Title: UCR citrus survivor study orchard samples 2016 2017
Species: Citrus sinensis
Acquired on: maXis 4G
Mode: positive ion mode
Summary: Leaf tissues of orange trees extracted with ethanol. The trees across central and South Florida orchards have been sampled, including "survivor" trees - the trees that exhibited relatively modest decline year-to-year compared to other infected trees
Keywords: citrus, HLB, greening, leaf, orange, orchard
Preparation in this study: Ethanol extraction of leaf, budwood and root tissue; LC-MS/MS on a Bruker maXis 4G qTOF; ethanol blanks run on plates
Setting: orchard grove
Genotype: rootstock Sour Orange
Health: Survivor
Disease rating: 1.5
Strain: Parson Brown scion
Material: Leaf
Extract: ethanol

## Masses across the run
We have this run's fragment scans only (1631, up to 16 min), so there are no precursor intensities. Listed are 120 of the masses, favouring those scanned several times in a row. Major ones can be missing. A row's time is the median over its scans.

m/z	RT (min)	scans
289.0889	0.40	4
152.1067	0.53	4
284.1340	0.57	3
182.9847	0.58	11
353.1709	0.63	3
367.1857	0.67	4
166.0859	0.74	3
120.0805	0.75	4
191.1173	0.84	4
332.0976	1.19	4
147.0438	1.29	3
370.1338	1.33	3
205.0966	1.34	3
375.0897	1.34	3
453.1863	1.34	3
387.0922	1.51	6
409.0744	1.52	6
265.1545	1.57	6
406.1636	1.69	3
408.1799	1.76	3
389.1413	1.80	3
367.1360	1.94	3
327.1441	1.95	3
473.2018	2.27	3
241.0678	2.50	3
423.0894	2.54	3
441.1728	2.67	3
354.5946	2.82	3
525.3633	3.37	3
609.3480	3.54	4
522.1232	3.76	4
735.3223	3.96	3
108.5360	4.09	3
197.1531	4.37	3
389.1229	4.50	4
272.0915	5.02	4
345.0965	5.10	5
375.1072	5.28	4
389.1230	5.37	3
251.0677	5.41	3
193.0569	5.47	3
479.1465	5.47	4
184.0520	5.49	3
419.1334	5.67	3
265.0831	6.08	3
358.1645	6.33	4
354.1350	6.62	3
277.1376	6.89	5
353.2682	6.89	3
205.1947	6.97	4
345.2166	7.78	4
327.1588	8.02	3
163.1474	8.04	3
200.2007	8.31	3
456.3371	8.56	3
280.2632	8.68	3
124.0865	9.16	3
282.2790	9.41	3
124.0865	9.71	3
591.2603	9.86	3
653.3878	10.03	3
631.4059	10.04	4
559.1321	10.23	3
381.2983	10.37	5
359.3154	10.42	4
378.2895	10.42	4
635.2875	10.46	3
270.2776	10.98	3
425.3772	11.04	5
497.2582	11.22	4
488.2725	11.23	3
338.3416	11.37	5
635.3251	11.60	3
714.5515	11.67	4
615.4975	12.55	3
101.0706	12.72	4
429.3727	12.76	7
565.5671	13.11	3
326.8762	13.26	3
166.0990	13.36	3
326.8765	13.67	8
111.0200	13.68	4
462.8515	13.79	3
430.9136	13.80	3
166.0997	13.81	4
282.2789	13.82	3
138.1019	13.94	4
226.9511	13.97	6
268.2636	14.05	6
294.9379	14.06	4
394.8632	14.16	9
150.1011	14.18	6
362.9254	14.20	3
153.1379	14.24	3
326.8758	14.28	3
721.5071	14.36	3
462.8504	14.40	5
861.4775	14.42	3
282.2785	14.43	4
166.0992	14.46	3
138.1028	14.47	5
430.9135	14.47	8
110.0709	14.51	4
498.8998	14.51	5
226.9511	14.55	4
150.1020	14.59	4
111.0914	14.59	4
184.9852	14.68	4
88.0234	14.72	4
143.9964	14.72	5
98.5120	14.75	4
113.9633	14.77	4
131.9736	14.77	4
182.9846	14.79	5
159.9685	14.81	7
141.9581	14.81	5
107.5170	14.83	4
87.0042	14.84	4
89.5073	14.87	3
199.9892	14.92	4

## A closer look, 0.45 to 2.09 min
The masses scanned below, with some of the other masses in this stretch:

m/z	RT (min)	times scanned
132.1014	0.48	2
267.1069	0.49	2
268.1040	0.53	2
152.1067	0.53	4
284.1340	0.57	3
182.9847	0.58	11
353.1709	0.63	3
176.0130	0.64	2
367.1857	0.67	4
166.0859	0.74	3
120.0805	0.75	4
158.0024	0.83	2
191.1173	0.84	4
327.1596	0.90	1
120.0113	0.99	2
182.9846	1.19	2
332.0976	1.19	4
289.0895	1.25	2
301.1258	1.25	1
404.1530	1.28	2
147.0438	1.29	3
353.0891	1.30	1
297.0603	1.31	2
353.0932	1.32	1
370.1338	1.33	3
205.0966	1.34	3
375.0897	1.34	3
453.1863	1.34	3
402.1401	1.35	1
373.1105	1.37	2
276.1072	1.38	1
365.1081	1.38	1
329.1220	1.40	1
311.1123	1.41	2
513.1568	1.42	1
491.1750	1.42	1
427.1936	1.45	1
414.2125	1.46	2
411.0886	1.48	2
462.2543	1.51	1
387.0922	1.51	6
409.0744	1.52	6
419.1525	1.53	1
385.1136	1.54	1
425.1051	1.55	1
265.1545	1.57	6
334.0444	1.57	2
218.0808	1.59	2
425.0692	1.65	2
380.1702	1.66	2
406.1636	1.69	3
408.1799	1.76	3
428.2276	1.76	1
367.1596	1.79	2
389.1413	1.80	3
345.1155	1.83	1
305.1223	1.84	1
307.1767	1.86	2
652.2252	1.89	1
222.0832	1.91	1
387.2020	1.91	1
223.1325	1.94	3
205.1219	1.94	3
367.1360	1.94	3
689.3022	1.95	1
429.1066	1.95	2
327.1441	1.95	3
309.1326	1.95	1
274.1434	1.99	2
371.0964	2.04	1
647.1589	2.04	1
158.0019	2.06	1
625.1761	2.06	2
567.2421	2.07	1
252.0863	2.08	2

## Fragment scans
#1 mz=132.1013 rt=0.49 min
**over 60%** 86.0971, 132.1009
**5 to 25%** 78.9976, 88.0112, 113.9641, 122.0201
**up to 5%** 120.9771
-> [M+H]+ of C6H13NO2; a weak lead is Leucine, CC(C)CC(N)C(=O)O or something close to it. Likely class: Carboxylic acids and derivatives.
Peak formulas, by exact mass: 86.0971 C5H12N+ loss of CH2O2; 132.1009 C6H14NO2+ precursor

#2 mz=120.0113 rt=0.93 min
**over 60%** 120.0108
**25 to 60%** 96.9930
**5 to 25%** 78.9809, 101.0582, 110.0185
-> Best ion formula, uncertain: C3H6NO2S+.

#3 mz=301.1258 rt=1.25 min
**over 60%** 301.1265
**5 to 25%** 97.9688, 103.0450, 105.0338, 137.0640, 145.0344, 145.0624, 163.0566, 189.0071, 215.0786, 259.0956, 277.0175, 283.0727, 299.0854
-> Best ion formula, uncertain: C14H21O7+. A better scan would help confirm this.

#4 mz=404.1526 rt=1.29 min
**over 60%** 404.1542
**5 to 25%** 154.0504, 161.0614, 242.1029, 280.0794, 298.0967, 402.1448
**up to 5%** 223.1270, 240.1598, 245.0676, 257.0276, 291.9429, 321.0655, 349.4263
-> Likely formula C16H23N5O6 ([M+Na]+, ion C16H23N5NaO6+). This ion alone may not settle the call.
Peak formulas, by exact mass: 154.0504 C7H8NO3+; 240.1598 C13H22NO3+; 257.0276 C9H6N4NaO4+; 404.1542 C16H23N5NaO6+ precursor

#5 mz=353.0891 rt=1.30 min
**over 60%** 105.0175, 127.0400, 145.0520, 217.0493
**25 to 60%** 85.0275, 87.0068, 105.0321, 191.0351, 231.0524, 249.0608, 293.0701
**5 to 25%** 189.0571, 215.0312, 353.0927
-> Best ion formula, uncertain: C16H17O9+.
Peak formulas, by exact mass: 85.0275 C4H5O2+; 87.0068 C3H3O3+; 105.0175 C3H5O4+; 105.0321 C7H5O+; 127.0400 C6H7O3+; 191.0351 C10H7O4+; 217.0493 C12H9O4+; 249.0608 C9H13O8+

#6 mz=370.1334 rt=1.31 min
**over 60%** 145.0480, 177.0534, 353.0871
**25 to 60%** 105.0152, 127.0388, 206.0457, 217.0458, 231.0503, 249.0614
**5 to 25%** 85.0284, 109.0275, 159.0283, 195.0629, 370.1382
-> Composition C13H24NO11+; not identified further. A better scan would help confirm this.
Peak formulas, by exact mass: 85.0284 C4H5O2+; 109.0275 C6H5O2+; 127.0388 C6H7O3+; 145.0480 C6H9O4+; 159.0283 C6H7O5+; 177.0534 C10H9O3+; 206.0457 C10H8NO4+; 249.0614 C9H13O8+; 370.1382 C13H24NO11+ precursor

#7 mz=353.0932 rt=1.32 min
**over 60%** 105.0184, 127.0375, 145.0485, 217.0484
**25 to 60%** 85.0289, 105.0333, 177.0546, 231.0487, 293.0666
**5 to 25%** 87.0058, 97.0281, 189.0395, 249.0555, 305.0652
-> Low-mass fragments fit 105.0184 C3H5O4+, 85.0289 C4H5O2+.

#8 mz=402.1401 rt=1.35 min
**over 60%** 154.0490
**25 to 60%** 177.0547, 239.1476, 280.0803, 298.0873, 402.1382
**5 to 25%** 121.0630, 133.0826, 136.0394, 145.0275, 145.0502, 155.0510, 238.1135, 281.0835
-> Likely formula C17H23NO10 ([M+H]+, ion C17H24NO10+).
Candidates for C17H23NO10 [M+H]+, with the chance of each: CC(C)(OC1OC(COC(=O)c2cc(N)ccc2O)C(O)C(O)C1O)C(=O)O (in silico), p=0.16; CC(CC(=O)O)OC1OC(COC(=O)c2cc(N)ccc2O)C(O)C(O)C1O (in silico), p=0.03; other, p=0.81
Peak formulas, by exact mass: 136.0394 C7H6NO2+; 145.0275 C9H5O2+; 145.0502 C6H9O4+; 154.0490 C7H8NO3+; 177.0547 C10H9O3+; 280.0803 C13H14NO6+; 402.1382 C17H24NO10+ precursor

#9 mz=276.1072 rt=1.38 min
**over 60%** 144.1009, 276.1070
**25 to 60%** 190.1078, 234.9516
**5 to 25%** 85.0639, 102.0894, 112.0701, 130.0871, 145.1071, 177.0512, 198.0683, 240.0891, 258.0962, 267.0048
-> Composition C11H18NO7+; not identified further. A better scan would help confirm this.
Peak formulas, by exact mass: 85.0639 C5H9O+; 130.0871 C6H12NO2+; 144.1009 C7H14NO2+; 190.1078 C8H16NO4+ loss of C3H2O3; 258.0962 C11H16NO6+ loss of H2O; 276.1070 C11H18NO7+ precursor

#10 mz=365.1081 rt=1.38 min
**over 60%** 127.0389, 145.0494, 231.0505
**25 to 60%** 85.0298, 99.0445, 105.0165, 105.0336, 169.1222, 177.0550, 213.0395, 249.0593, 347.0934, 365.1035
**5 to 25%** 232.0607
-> Composition C14H21O11+; not identified further.

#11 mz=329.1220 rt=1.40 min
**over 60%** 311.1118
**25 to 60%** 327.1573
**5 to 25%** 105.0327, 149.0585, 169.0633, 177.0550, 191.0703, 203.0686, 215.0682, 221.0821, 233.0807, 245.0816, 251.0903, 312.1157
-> Best ion formula, uncertain: C15H21O8+. A better scan would help confirm this.
Peak formulas, by exact mass: 105.0327 C7H5O+; 149.0585 C9H9O2+; 169.0633 C12H9O+; 177.0550 C10H9O3+; 191.0703 C11H11O3+; 203.0686 C12H11O3+; 215.0682 C13H11O3+; 221.0821 C12H13O4+; 233.0807 C13H13O4+; 245.0816 C14H13O4+; 251.0903 C13H15O5+ loss of C2H6O3; 311.1118 C15H19O7+ loss of H2O

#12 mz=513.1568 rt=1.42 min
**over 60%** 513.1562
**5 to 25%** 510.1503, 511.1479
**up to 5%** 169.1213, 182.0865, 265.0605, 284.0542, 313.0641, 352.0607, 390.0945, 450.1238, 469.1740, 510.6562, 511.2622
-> Best ion formula, uncertain: C21H30NaO13+. This ion alone may not settle the call.

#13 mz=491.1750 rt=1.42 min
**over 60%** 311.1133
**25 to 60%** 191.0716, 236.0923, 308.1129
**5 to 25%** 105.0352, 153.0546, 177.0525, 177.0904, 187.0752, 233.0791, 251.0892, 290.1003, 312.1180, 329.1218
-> Best ion formula, uncertain: C21H31O13+.
Peak formulas, by exact mass: 153.0546 C8H9O3+; 177.0904 C11H13O2+; 187.0752 C12H11O2+; 191.0716 C11H11O3+; 233.0791 C13H13O4+; 251.0892 C13H15O5+; 311.1133 C15H19O7+; 329.1218 C15H21O8+

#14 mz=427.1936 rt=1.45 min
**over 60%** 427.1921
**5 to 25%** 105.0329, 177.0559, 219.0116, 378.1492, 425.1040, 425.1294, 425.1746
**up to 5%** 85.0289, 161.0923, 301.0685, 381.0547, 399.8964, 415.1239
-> Best ion formula, uncertain: C21H31O9+. A better scan would help confirm this.

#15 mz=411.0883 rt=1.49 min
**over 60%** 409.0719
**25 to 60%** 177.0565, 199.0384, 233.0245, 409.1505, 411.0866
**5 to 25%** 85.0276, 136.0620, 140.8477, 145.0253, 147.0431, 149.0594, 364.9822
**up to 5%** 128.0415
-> Best ion formula, uncertain: C16H20NaO11+. This ion alone may not settle the call.

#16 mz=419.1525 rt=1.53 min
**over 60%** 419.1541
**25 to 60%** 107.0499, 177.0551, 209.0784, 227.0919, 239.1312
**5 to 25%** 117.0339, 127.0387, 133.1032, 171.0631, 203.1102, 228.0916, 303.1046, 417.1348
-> Formula candidates: C23H20FN4O3+, score 0.90. Under C23H20FN4O3+: peaks explained: 303.1046 C18H12FN4+, 228.0916 C13H11FN3+, 177.0551 C10H9O3+, 127.0387 C6H7O3+.

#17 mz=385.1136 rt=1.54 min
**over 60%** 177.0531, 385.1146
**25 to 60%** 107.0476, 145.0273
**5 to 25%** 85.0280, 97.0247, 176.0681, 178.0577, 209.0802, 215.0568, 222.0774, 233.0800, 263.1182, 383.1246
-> Likely formula C17H20O10 ([M+H]+, ion C17H21O10+). A better scan would help confirm this.
Peak formulas, by exact mass: 85.0280 C4H5O2+; 107.0476 C7H7O+; 145.0273 C9H5O2+; 177.0531 C10H9O3+; 209.0802 C11H13O4+; 233.0800 C13H13O4+; 385.1146 C17H21O10+ precursor

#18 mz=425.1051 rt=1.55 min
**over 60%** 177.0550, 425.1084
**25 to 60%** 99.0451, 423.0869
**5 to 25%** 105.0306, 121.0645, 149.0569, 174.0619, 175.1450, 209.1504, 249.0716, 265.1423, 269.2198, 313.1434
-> Best ion formula, uncertain: C17H22NaO11+. This ion alone may not settle the call.

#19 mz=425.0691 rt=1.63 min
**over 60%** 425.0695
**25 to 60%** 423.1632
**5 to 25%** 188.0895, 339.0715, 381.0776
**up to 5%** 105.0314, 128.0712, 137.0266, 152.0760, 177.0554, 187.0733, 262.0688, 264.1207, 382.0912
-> Composition C16H18NaO12+; not identified further. This ion alone may not settle the call.

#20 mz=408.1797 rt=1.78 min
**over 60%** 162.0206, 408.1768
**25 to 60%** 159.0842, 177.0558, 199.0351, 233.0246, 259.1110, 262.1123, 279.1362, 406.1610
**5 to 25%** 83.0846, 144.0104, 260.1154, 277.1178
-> [M+H]+ of C16H29N3O7S; a weak lead is CCCC(CCO)SCC(NC(=O)CCC(N)C(=O)O)C(=O)NCC(=O)O or something close to it. Likely class: Carboxylic acids and derivatives.
Candidates for C16H29N3O7S [M+H]+, with the chance of each: CCCC(CCO)SCC(NC(=O)CCC(N)C(=O)O)C(=O)NCC(=O)O, p=0.23; other, p=0.77
Peak formulas, by exact mass: 83.0846 C6H11+; 144.0104 C5H6NO2S+; 159.0842 C8H15OS+; 162.0206 C5H8NO3S+; 199.0351 C7H7N2O5+; 259.1110 C11H19N2O3S+; 262.1123 C11H20NO4S+; 277.1178 C14H17N2O4+; 279.1362 C11H23N2O4S+; 408.1768 C16H30N3O7S+ precursor

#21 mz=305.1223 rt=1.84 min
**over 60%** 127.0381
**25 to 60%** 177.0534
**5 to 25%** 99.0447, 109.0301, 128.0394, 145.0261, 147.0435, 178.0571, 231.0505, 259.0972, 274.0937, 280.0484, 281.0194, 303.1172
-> Best ion formula, uncertain: C13H21O8+. A better scan would help confirm this.
Peak formulas, by exact mass: 99.0447 C5H7O2+; 127.0381 C6H7O3+; 147.0435 C9H7O2+; 177.0534 C10H9O3+; 231.0505 C9H11O7+ loss of C4H10O

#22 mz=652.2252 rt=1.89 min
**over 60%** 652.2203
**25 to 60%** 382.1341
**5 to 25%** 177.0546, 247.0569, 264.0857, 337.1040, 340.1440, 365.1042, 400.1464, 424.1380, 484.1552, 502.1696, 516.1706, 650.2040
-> Likely formula C30H37NO15 ([M+H]+, ion C30H38NO15+). A better scan would help confirm this.
Peak formulas, by exact mass: 177.0546 C10H9O3+; 264.0857 C13H14NO5+; 337.1040 C20H17O5+; 382.1341 C14H24NO11+; 400.1464 C14H26NO12+; 424.1380 C23H22NO7+; 502.1696 C25H28NO10+; 516.1706 C22H30NO13+; 652.2203 C30H38NO15+ precursor

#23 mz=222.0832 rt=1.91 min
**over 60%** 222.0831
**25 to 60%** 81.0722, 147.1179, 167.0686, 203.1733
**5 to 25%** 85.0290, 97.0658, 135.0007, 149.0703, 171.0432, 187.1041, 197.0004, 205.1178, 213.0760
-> Unknown.

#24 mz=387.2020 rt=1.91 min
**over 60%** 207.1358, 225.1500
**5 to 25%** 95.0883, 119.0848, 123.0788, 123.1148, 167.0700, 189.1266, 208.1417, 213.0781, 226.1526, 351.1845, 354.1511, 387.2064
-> Likely formula C19H30O8 ([M+H]+, ion C19H31O8+).
Candidates for C19H30O8 [M+H]+, with the chance of each: CC(=O)C=CC12OC1(C)CC(OC1OC(CO)C(O)C(O)C1O)CC2(C)C, p=0.07; CC1=CC(=O)CC(C)(C)C1=CC(O)C(C)OC1OC(CO)C(O)C(O)C1O, p=0.03; other, p=0.90
Peak formulas, by exact mass: 119.0848 C9H11+; 123.0788 C8H11O+; 167.0700 C9H11O3+; 189.1266 C13H17O+; 207.1358 C13H19O2+; 225.1500 C13H21O3+

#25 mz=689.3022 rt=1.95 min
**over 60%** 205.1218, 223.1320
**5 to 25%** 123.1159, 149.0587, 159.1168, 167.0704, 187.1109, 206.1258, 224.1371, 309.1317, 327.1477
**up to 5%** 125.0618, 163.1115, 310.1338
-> Best ion formula, uncertain: C32H49O16+.
Peak formulas, by exact mass: 123.1159 C9H15+; 149.0587 C9H9O2+; 159.1168 C12H15+; 163.1115 C11H15O+; 167.0704 C9H11O3+; 187.1109 C13H15O+; 205.1218 C13H17O2+; 223.1320 C13H19O3+; 309.1317 C16H21O6+

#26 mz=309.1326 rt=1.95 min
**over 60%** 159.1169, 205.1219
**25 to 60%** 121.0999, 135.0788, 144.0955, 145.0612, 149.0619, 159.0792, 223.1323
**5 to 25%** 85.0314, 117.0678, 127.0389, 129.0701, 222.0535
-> Composition C16H21O6+; not identified further.

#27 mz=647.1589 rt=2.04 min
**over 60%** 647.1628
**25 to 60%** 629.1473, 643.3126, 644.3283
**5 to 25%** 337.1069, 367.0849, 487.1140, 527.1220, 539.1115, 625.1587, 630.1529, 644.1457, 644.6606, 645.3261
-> Best ion formula, uncertain: C28H32NaO16+.

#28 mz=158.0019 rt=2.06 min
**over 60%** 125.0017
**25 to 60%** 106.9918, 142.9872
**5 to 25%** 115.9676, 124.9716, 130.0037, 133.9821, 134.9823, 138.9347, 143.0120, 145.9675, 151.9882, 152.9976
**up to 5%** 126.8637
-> Reads as inorganic or metal-containing ion. A better scan would help confirm this.

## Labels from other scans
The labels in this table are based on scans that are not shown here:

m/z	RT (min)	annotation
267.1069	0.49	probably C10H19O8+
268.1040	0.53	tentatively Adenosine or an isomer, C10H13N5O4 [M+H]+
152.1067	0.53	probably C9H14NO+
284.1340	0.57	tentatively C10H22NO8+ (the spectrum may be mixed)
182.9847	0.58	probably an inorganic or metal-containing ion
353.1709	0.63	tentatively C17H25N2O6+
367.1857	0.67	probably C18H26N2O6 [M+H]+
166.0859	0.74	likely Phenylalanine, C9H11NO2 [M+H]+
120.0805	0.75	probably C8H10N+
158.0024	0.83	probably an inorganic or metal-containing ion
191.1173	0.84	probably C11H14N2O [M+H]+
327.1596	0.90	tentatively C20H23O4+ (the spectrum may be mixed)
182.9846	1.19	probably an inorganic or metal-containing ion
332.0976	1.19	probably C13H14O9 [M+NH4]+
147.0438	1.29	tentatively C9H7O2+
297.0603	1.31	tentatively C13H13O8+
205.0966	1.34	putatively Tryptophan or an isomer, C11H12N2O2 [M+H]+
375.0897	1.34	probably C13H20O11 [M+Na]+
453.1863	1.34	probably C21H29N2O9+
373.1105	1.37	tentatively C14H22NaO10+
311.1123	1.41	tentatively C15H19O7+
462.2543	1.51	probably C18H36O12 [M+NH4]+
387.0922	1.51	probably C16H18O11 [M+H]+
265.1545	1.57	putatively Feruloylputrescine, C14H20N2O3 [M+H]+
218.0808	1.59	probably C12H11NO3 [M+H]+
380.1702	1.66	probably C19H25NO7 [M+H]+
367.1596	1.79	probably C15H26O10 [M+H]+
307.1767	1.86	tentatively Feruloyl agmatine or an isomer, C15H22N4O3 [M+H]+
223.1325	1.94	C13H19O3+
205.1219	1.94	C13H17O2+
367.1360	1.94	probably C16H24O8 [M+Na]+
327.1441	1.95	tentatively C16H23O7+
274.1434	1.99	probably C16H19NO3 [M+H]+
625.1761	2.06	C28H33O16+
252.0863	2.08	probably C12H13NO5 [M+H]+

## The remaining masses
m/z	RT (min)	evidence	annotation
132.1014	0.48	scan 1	tentatively Leucine or an isomer, C6H13NO2 [M+H]+
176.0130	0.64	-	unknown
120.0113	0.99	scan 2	tentatively C3H6NO2S+
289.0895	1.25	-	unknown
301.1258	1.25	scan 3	tentatively C14H21O7+
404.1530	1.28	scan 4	probably C16H23N5O6 [M+Na]+
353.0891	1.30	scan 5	tentatively C16H17O9+
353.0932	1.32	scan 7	unknown
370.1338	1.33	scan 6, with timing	probably [M+NH4]+ of the molecule that gives 375.0897 (C13H20O11)
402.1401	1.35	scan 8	probably C17H23NO10 [M+H]+
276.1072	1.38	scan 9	probably C11H18NO7+
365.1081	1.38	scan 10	probably C14H21O11+
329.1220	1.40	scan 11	tentatively C15H21O8+
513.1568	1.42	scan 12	tentatively C21H30NaO13+
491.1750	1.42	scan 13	tentatively C21H31O13+
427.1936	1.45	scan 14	tentatively C21H31O9+
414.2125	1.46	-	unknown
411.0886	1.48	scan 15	tentatively C16H20NaO11+
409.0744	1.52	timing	probably [M+Na]+ of the molecule that gives 387.0922 (C16H18O11)
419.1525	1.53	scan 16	unknown
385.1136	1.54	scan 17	probably C17H20O10 [M+H]+
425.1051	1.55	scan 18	tentatively C17H22NaO11+
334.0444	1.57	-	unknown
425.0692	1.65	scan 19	probably C16H18NaO12+
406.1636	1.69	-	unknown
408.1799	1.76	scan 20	tentatively CCCC(CCO)SCC(NC(=O)CCC(N)C(=O)O)C(=O)NCC(=O)O or an isomer, C16H29N3O7S [M+H]+
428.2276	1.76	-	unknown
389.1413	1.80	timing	probably [M+Na]+ of the molecule that gives 367.1596 (C15H26O10)
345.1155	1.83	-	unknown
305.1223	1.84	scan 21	tentatively C13H21O8+
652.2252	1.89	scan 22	probably C30H37NO15 [M+H]+
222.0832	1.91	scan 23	unknown
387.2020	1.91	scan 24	probably C19H30O8 [M+H]+
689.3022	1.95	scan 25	tentatively C32H49O16+
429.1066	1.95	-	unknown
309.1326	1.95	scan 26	probably C16H21O6+
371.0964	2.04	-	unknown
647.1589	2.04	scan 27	tentatively C28H32NaO16+
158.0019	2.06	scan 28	probably an inorganic or metal-containing ion
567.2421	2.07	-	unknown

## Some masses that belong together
- At 1.34 min, 2 masses probably come from one molecule, C13H20O11: 375.0897 [M+Na]+ and 370.1338 [M+NH4]+.
- At 1.51 min, 2 masses probably come from one molecule, C16H18O11: 387.0922 [M+H]+ and 409.0744 [M+Na]+.
- At 1.79 min, 2 masses probably come from one molecule, C15H26O10: 367.1596 [M+H]+ and 389.1413 [M+Na]+.